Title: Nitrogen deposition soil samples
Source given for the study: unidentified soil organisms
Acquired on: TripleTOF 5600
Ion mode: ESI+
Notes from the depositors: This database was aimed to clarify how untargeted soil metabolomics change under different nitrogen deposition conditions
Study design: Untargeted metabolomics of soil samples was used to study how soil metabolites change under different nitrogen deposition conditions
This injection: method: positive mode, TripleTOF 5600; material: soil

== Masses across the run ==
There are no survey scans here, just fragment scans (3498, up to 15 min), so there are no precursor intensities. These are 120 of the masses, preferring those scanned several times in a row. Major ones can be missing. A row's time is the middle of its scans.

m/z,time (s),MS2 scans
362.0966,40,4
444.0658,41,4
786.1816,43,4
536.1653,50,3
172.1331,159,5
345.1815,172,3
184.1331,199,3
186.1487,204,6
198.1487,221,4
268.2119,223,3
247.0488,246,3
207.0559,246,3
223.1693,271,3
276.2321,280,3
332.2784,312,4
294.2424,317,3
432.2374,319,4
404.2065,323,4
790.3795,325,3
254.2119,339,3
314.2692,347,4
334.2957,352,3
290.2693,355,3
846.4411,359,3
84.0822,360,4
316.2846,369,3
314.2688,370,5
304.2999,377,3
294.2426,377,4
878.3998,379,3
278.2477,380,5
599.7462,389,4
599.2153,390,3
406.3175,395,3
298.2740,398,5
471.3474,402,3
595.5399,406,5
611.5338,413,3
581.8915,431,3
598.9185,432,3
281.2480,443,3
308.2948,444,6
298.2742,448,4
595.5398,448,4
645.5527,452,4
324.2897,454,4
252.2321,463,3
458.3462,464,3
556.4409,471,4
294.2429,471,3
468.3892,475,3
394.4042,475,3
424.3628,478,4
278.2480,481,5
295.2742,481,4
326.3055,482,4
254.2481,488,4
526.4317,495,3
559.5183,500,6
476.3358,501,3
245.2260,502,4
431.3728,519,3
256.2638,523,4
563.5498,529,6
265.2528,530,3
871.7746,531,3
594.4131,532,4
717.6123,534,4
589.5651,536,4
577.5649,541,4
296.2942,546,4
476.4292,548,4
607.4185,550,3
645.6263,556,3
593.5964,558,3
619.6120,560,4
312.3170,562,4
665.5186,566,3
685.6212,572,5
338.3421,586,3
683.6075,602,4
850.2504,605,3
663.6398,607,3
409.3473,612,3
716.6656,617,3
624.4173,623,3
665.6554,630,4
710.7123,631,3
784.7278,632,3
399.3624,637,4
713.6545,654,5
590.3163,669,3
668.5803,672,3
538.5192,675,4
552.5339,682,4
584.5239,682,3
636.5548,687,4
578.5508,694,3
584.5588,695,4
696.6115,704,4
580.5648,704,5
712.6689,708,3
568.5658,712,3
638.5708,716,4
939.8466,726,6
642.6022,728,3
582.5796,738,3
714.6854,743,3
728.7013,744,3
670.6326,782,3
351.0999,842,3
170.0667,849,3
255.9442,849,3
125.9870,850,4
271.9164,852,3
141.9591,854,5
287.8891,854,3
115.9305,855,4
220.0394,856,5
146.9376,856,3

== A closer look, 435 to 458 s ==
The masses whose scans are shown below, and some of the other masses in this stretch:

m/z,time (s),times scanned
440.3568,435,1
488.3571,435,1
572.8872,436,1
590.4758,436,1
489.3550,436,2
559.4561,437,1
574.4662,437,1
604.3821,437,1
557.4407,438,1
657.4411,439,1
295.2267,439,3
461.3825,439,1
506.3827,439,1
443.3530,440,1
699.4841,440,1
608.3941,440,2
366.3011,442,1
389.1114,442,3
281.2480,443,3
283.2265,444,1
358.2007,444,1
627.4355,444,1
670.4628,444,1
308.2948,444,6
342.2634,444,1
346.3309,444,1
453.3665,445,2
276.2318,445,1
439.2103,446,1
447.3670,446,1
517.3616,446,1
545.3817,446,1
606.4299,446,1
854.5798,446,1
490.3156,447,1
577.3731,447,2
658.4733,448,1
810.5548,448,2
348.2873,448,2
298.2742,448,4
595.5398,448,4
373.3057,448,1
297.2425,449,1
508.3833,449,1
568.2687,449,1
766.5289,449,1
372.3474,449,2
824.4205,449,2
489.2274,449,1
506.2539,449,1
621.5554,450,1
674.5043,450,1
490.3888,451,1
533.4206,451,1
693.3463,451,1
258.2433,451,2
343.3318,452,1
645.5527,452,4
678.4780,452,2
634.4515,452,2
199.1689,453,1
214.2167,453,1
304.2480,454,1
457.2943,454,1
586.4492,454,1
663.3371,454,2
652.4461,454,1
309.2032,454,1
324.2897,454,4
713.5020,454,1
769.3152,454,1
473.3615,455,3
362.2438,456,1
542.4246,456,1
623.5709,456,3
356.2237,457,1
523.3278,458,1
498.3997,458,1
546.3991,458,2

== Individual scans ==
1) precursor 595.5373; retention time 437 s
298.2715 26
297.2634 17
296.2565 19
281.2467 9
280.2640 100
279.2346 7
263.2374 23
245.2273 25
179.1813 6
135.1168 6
Ion formula C36H71N2O4+; adduct and structure open. Confidence 0.99.
Peak formulas, by exact mass: 135.1168 = C10H15+; 245.2273 = C18H29+; 263.2374 = C18H31O+; 280.2640 = C18H34NO+; 281.2467 = C18H33O2+; 296.2565 = C18H34NO2+; 298.2715 = C18H36NO2+

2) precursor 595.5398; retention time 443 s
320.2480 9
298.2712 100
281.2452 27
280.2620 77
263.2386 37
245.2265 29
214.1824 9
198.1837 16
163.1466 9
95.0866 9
Ion formula C36H71N2O4+; adduct and structure open. Confidence 0.99.
Peak formulas, by exact mass: 95.0866 = C7H11+; 163.1466 = C12H19+; 198.1837 = C12H24NO+; 245.2265 = C18H29+; 263.2386 = C18H31O+; 280.2620 = C18H34NO+; 281.2452 = C18H33O2+; 298.2712 = C18H36NO2+

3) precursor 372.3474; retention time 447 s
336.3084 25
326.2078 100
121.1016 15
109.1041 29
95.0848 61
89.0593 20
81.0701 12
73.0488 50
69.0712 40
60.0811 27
Tentative composition C22H46NO3+.

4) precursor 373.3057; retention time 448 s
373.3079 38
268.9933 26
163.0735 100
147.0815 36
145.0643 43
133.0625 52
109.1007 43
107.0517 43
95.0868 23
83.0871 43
Low-mass fragments fit 95.0868 C7H11+. No formula scored well. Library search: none.

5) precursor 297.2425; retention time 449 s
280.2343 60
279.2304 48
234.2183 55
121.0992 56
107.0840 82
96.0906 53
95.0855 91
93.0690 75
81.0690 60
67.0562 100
Ion formula C18H33O3+; adduct and structure open. Much of the strong signal is not assigned to this ion.

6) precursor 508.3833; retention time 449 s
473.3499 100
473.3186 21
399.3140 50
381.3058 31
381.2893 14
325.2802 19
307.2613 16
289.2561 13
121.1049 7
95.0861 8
Tentatively bis(2,3-dihydroxypropyl) icosanedioate, O=C(CCCCCCCCCCCCCCCCCCC(=O)OCC(O)CO)OCC(O)CO or a related isomer (C26H50O8, [M+NH4]+). Confidence 0.51. Likely class: Glycerolipids. A better scan would help confirm this.
Chance of each structure for C26H50O8 [M+NH4]+: bis(2,3-dihydroxypropyl) icosanedioate, O=C(CCCCCCCCCCCCCCCCCCC(=O)OCC(O)CO)OCC(O)CO, p=40%; O=C(CCCCCCCCCCCCCCCCCCC(=O)OC(CO)CO)OC(CO)CO (in silico), p=5%; bis(2,3-dihydroxypropyl) 2-ethyloctadecanedioate, CCC(CCCCCCCCCCCCCCCC(=O)OCC(O)CO)C(=O)OCC(O)CO, p=3%; none of these, p=52%
Peak formulas, by exact mass: 95.0861 = C7H11+; 399.3140 = C23H43O5+; 473.3499 = C26H49O7+

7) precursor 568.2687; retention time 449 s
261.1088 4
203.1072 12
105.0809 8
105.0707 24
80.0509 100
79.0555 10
Low-mass fragments fit 105.0707 C8H9+, 80.0509 C5H6N+, 79.0555 C6H7+. No formula scored well. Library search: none.

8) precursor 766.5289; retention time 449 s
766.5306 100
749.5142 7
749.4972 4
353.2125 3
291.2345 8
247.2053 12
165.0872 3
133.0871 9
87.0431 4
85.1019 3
[M+NH4]+ of C39H72O13, probably CCCCCCCCCc1ccc(OCCOCCOCCOCCOCCOCCOCCOCCOCCOCCOCCOCCO)cc1. Confidence 0.70.
Chance of each structure for C39H72O13 [M+NH4]+: CCCCCCCCCc1ccc(OCCOCCOCCOCCOCCOCCOCCOCCOCCOCCOCCOCCO)cc1, p=70%; none of these, p=30%
Peak formulas, by exact mass: 85.1019 = C6H13+; 87.0431 = C4H7O2+; 133.0871 = C6H13O3+; 247.2053 = C17H27O+; 353.2125 = C23H29O3+; 766.5306 = C39H76NO13+ precursor

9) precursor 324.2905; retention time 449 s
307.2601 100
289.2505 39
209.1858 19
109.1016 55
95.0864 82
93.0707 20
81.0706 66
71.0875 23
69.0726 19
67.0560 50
Ion formula C20H38NO2+; adduct and structure open. Confidence 1.00.
Peak formulas, by exact mass: 81.0706 = C6H9+; 93.0707 = C7H9+; 95.0864 = C7H11+; 109.1016 = C8H13+; 289.2505 = C20H33O+

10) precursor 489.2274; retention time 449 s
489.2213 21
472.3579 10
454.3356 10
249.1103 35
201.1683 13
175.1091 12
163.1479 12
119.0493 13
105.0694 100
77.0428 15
Ion formula C30H33O6+; adduct and structure open. This ion alone may not settle the call. Confidence 0.93.
Peak formulas, by exact mass: 105.0694 = C8H9+; 119.0493 = C8H7O+; 163.1479 = C12H19+; 249.1103 = C14H17O4+; 489.2213 = C30H33O6+ precursor

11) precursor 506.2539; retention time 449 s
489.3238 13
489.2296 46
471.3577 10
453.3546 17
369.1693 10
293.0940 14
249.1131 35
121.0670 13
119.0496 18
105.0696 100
Likely formula C30H32O6 ([M+NH4]+, ion C30H36NO6+). Confidence 0.82.
Chance of each structure for C30H32O6 [M+NH4]+: Cc1ccc(C2OCC(C3OC(c4ccc(C)cc4)OC4COC(c5ccc(C)cc5)OC43)O2)cc1, p=10%; none of these, p=90%
Peak formulas, by exact mass: 105.0696 = C8H9+; 119.0496 = C8H7O+; 249.1131 = C14H17O4+; 369.1693 = C22H25O5+; 489.2296 = C30H33O6+

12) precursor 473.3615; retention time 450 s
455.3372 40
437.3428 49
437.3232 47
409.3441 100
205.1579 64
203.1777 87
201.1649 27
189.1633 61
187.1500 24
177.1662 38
Tentative: Maslinic acid (C30H48O4, [M+H]+), CC1(C)CCC2(C(=O)O)CCC3(C)C(=CCC4C5(C)CC(O)C(O)C(C)(C)C5CCC43C)C2C1, or a close isomer. (Lipids and lipid-like molecules > Prenol lipids).
Peak formulas, by exact mass: 189.1633 = C14H21+; 201.1649 = C15H21+; 203.1777 = C15H23+; 205.1579 = C14H21O+; 409.3441 = C29H45O+; 437.3428 = C30H45O2+

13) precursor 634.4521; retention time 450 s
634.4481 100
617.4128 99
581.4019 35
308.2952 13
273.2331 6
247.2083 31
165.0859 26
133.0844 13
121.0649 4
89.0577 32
Ion formula C33H64NO10+; adduct and structure open. A better scan would help confirm this.

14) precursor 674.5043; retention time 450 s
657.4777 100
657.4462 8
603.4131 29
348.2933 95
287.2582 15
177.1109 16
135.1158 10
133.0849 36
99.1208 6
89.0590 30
Likely formula C33H68O12 ([M+NH4]+, ion C33H72NO12+). A better scan would help confirm this. Confidence 0.81.
Chance of each structure for C33H68O12 [M+NH4]+: CCCCCCCCCCCOCCOCCOCCOCCOCCOCCOCCOCCOCCOCCOCCO, p=41%; none of these, p=59%
Peak formulas, by exact mass: 89.0590 = C4H9O2+; 133.0849 = C6H13O3+; 135.1158 = C10H15+; 177.1109 = C8H17O4+; 287.2582 = C17H35O3+; 657.4777 = C33H69O12+

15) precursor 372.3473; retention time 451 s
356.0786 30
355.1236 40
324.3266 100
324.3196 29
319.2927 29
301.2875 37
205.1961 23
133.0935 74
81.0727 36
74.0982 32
Tentative composition C22H46NO3+. Much of the strong signal is not assigned to this ion.

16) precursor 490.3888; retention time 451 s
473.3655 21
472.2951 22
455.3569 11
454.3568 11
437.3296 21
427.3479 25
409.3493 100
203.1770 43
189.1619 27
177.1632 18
Appears at about the same time as scan 12, and together they fit one molecule, C30H48O4, as [M+H]+ there and [M+NH4]+ here. That would make the ion C30H52NO4+.
Peak formulas, by exact mass: 177.1632 = C13H21+; 409.3493 = C29H45O+; 473.3655 = C30H49O4+

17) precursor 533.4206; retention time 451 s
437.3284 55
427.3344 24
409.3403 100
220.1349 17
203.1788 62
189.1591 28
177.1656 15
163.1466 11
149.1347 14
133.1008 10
No formula scored well. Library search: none.

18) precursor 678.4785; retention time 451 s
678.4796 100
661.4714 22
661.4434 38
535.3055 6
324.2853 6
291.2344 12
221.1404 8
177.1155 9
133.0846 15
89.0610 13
Ion formula C35H68NO11+; adduct and structure open. Confidence 1.00.
Peak formulas, by exact mass: 89.0610 = C4H9O2+; 133.0846 = C6H13O3+; 291.2344 = C19H31O2+; 678.4796 = C35H68NO11+ precursor

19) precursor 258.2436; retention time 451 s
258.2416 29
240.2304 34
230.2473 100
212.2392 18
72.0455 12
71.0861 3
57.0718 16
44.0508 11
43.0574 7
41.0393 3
Likely formula C15H31NO2 ([M+H]+, ion C15H32NO2+). Confidence 0.91.
Chance of each structure for C15H31NO2 [M+H]+: CCCCCCCCCCCCN(C=O)CCO (in silico), p=20%; none of these, p=80%
Peak formulas, by exact mass: 44.0508 = C2H6N+; 72.0455 = C3H6NO+; 212.2392 = C14H30N+; 230.2473 = C14H32NO+; 240.2304 = C15H30NO+; 258.2416 = C15H32NO2+ precursor

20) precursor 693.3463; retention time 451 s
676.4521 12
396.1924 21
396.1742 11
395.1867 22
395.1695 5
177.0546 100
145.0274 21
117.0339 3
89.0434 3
Formula candidates: C36H53O13+, score 0.18. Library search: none.

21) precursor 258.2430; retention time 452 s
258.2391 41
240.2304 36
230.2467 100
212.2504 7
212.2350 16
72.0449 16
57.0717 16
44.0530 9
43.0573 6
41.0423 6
Likely formula C15H31NO2 ([M+H]+, ion C15H32NO2+). Confidence 0.91. Likely class: Carboxylic acids and derivatives.
Chance of each structure for C15H31NO2 [M+H]+: CCCCCCCCCCCCN(C=O)CCO (in silico), p=20%; none of these, p=80%
Peak formulas, by exact mass: 72.0449 = C3H6NO+; 230.2467 = C14H32NO+; 240.2304 = C15H30NO+

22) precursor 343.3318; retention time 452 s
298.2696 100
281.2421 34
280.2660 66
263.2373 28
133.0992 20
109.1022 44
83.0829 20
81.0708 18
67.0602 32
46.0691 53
Low-mass fragments fit 109.1022 C8H13+, 81.0708 C6H9+. No formula scored well. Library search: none.

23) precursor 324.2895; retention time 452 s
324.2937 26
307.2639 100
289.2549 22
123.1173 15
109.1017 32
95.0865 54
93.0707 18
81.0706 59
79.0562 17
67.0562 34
Ion formula C20H38NO2+; adduct and structure open. Confidence 1.00.
Peak formulas, by exact mass: 81.0706 = C6H9+; 93.0707 = C7H9+; 95.0865 = C7H11+; 109.1017 = C8H13+; 123.1173 = C9H15+; 289.2549 = C20H33O+; 307.2639 = C20H35O2+

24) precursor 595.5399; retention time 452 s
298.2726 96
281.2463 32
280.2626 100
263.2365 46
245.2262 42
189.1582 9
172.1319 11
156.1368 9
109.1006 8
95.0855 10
Ion formula C36H71N2O4+; adduct and structure open. Confidence 0.99.
Peak formulas, by exact mass: 95.0855 = C7H11+; 109.1006 = C8H13+; 156.1368 = C9H18NO+; 172.1319 = C9H18NO2+; 189.1582 = C9H21N2O2+; 245.2262 = C18H29+; 263.2365 = C18H31O+; 280.2626 = C18H34NO+; 281.2463 = C18H33O2+; 298.2726 = C18H36NO2+

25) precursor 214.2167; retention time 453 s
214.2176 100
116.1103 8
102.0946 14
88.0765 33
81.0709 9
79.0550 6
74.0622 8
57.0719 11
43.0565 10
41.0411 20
Likely formula C13H27NO ([M+H]+, ion C13H28NO+).

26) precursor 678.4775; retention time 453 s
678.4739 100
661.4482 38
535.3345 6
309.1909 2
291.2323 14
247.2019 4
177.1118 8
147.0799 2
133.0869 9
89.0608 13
Tentative composition C35H68NO11+. A better scan would help confirm this. Confidence 0.73.
Chance of each structure for C35H64O11 [M+NH4]+: CCCCCCCCCc1ccc(OCCOCCOCCOCCOCCOCCOCCOCCOCCOCCO)cc1, p=30%; CC(C)CCCCCCc1ccc(OCCOCCOCCOCCOCCOCCOCCOCCOCCOCCO)cc1, p=4%; CCCCCCCCCc1ccccc1OCCOCCOCCOCCOCCOCCOCCOCCOCCOCCO, p=3%; none of these, p=63%
Peak formulas, by exact mass: 89.0608 = C4H9O2+; 133.0869 = C6H13O3+; 147.0799 = C10H11O+; 177.1118 = C8H17O4+; 291.2323 = C19H31O2+; 309.1909 = C14H29O7+; 661.4482 = C35H65O11+; 678.4739 = C35H68NO11+ precursor

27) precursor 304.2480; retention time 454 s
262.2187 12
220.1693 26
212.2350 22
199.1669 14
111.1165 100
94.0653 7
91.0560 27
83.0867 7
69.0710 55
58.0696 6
Ion formula C16H34NO4+; adduct and structure open. Confidence 0.99.
Peak formulas, by exact mass: 69.0710 = C5H9+; 83.0867 = C6H11+; 111.1165 = C8H15+; 220.1693 = C14H22NO+

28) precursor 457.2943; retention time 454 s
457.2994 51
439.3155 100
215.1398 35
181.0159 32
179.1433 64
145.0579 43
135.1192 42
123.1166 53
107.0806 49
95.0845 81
Tentative composition C28H41O5+. A better scan would help confirm this.

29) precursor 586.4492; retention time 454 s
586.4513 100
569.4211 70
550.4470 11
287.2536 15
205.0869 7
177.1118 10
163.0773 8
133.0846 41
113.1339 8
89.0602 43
Likely formula C29H60O10 ([M+NH4]+, ion C29H64NO10+). Confidence 0.92. Likely class: Organooxygen compounds.
Chance of each structure for C29H60O10 [M+NH4]+: CCCCCCCCCCCOCCOCCOCCOCCOCCOCCOCCOCCOCCO, p=49%; none of these, p=51%
Peak formulas, by exact mass: 89.0602 = C4H9O2+; 113.1339 = C8H17+; 133.0846 = C6H13O3+; 177.1118 = C8H17O4+; 205.0869 = C12H13O3+; 569.4211 = C29H61O10+; 586.4513 = C29H64NO10+ precursor

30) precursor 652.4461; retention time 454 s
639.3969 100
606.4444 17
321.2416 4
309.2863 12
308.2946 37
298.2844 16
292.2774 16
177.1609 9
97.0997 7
Neutral losses: CH2O2 to 606.4444. Low-mass fragments fit 97.0997 C7H13+. No formula scored well. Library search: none.

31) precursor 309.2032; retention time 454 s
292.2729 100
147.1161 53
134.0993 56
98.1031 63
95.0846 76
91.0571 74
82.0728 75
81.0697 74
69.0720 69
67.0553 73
Ion formula C16H30NaO4+; adduct and structure open. This ion alone may not settle the call.

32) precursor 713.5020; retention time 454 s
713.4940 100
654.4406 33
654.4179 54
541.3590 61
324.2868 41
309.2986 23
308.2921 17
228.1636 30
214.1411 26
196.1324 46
No formula scored well. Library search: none.

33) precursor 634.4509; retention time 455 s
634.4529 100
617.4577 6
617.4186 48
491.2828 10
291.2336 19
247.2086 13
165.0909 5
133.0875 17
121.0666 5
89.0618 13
Ion formula C33H64NO10+; adduct and structure open.

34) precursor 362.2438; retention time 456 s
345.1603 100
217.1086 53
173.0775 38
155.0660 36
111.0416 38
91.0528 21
Tentative composition C20H37KNO2+. This ion alone may not settle the call. Much of the strong signal is not assigned to this ion.

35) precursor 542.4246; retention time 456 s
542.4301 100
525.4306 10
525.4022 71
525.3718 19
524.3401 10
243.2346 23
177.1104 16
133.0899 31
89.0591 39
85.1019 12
Tentative composition C27H60NO9+. The call may need more than this one scan. Confidence 0.65.
Peak formulas, by exact mass: 85.1019 = C6H13+; 89.0591 = C4H9O2+; 525.4022 = C27H57O9+; 542.4301 = C27H60NO9+ precursor

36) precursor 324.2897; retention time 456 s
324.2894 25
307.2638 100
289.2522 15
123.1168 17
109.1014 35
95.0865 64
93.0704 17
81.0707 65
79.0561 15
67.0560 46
Ion formula C20H38NO2+; adduct and structure open. Confidence 1.00.
Peak formulas, by exact mass: 81.0707 = C6H9+; 93.0704 = C7H9+; 95.0865 = C7H11+; 109.1014 = C8H13+; 123.1168 = C9H15+; 289.2522 = C20H33O+; 307.2638 = C20H35O2+; 324.2894 = C20H38NO2+ precursor

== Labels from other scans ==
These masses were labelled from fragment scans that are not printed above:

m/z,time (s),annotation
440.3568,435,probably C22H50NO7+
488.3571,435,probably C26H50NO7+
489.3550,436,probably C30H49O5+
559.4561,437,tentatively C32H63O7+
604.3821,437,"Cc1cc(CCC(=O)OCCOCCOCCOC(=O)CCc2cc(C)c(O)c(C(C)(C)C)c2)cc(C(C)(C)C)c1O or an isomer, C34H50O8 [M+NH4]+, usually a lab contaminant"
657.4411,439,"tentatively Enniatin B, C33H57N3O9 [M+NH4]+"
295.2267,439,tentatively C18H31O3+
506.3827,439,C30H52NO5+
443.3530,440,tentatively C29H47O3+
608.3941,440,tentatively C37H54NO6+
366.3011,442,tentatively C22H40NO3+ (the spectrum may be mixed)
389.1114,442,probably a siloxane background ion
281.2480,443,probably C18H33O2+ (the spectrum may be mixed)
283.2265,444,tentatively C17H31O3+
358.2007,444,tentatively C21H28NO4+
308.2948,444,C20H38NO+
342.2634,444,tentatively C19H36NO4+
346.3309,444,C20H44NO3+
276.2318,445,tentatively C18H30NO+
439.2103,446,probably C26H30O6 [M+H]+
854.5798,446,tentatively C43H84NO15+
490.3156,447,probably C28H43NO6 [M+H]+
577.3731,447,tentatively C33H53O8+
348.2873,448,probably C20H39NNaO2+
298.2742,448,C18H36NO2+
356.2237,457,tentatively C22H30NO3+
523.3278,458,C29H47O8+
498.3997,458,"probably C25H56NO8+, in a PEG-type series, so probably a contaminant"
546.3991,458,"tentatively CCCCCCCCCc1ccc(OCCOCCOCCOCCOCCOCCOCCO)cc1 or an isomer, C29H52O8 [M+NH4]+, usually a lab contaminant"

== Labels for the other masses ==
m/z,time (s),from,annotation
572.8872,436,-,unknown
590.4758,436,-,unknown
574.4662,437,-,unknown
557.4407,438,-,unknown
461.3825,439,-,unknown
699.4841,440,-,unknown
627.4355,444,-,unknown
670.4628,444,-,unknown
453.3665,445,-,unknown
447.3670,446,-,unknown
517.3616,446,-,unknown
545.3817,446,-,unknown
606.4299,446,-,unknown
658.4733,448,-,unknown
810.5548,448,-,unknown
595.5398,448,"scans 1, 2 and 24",C36H71N2O4+
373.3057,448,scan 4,unknown
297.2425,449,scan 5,probably C18H33O3+ (the spectrum may be mixed)
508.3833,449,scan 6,"tentatively bis(2,3-dihydroxypropyl) icosanedioate or an isomer, C26H50O8 [M+NH4]+"
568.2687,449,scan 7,unknown
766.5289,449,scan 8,"likely CCCCCCCCCc1ccc(OCCOCCOCCOCCOCCOCCOCCOCCOCCOCCOCCOCCO)cc1, C39H72O13 [M+NH4]+, usually a lab contaminant"
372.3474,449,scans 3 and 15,tentatively C22H46NO3+
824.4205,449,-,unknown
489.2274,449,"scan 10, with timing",probably [M+H]+ of the molecule that gives 506.2539 (C30H32O6)
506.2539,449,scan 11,probably C30H32O6 [M+NH4]+
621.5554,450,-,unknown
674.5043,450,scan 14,probably C33H68O12 [M+NH4]+
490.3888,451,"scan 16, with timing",probably [M+NH4]+ of the molecule that gives 473.3615 (tentatively Maslinic acid or an isomer)
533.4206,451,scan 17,unknown
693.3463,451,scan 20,unknown
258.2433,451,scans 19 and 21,probably C15H31NO2 [M+H]+
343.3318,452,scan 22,unknown
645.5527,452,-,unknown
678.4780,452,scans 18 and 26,C35H68NO11+
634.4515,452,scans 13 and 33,probably C33H64NO10+
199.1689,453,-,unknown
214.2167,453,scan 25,probably C13H27NO [M+H]+
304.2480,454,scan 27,C16H34NO4+
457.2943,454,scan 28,tentatively C28H41O5+
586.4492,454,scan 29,"probably C29H60O10 [M+NH4]+, in a PEG-type series, so probably a contaminant"
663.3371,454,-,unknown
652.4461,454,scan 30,unknown
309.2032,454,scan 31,probably C16H30NaO4+
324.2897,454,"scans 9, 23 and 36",C20H38NO2+
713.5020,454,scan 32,unknown
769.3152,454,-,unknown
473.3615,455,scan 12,"tentatively Maslinic acid or an isomer, C30H48O4 [M+H]+"
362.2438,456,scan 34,tentatively C20H37KNO2+ (the spectrum may be mixed)
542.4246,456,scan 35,"tentatively C27H60NO9+, in a PEG-type series, so probably a contaminant"
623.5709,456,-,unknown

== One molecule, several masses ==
- At 449 s, 2 masses probably come from one molecule, C30H32O6: 506.2539 [M+NH4]+ and 489.2274 [M+H]+.
- At 455 s, 2 masses probably come from one molecule, tentatively Maslinic acid or an isomer (C30H48O4): 473.3615 [M+H]+ and 490.3888 [M+NH4]+.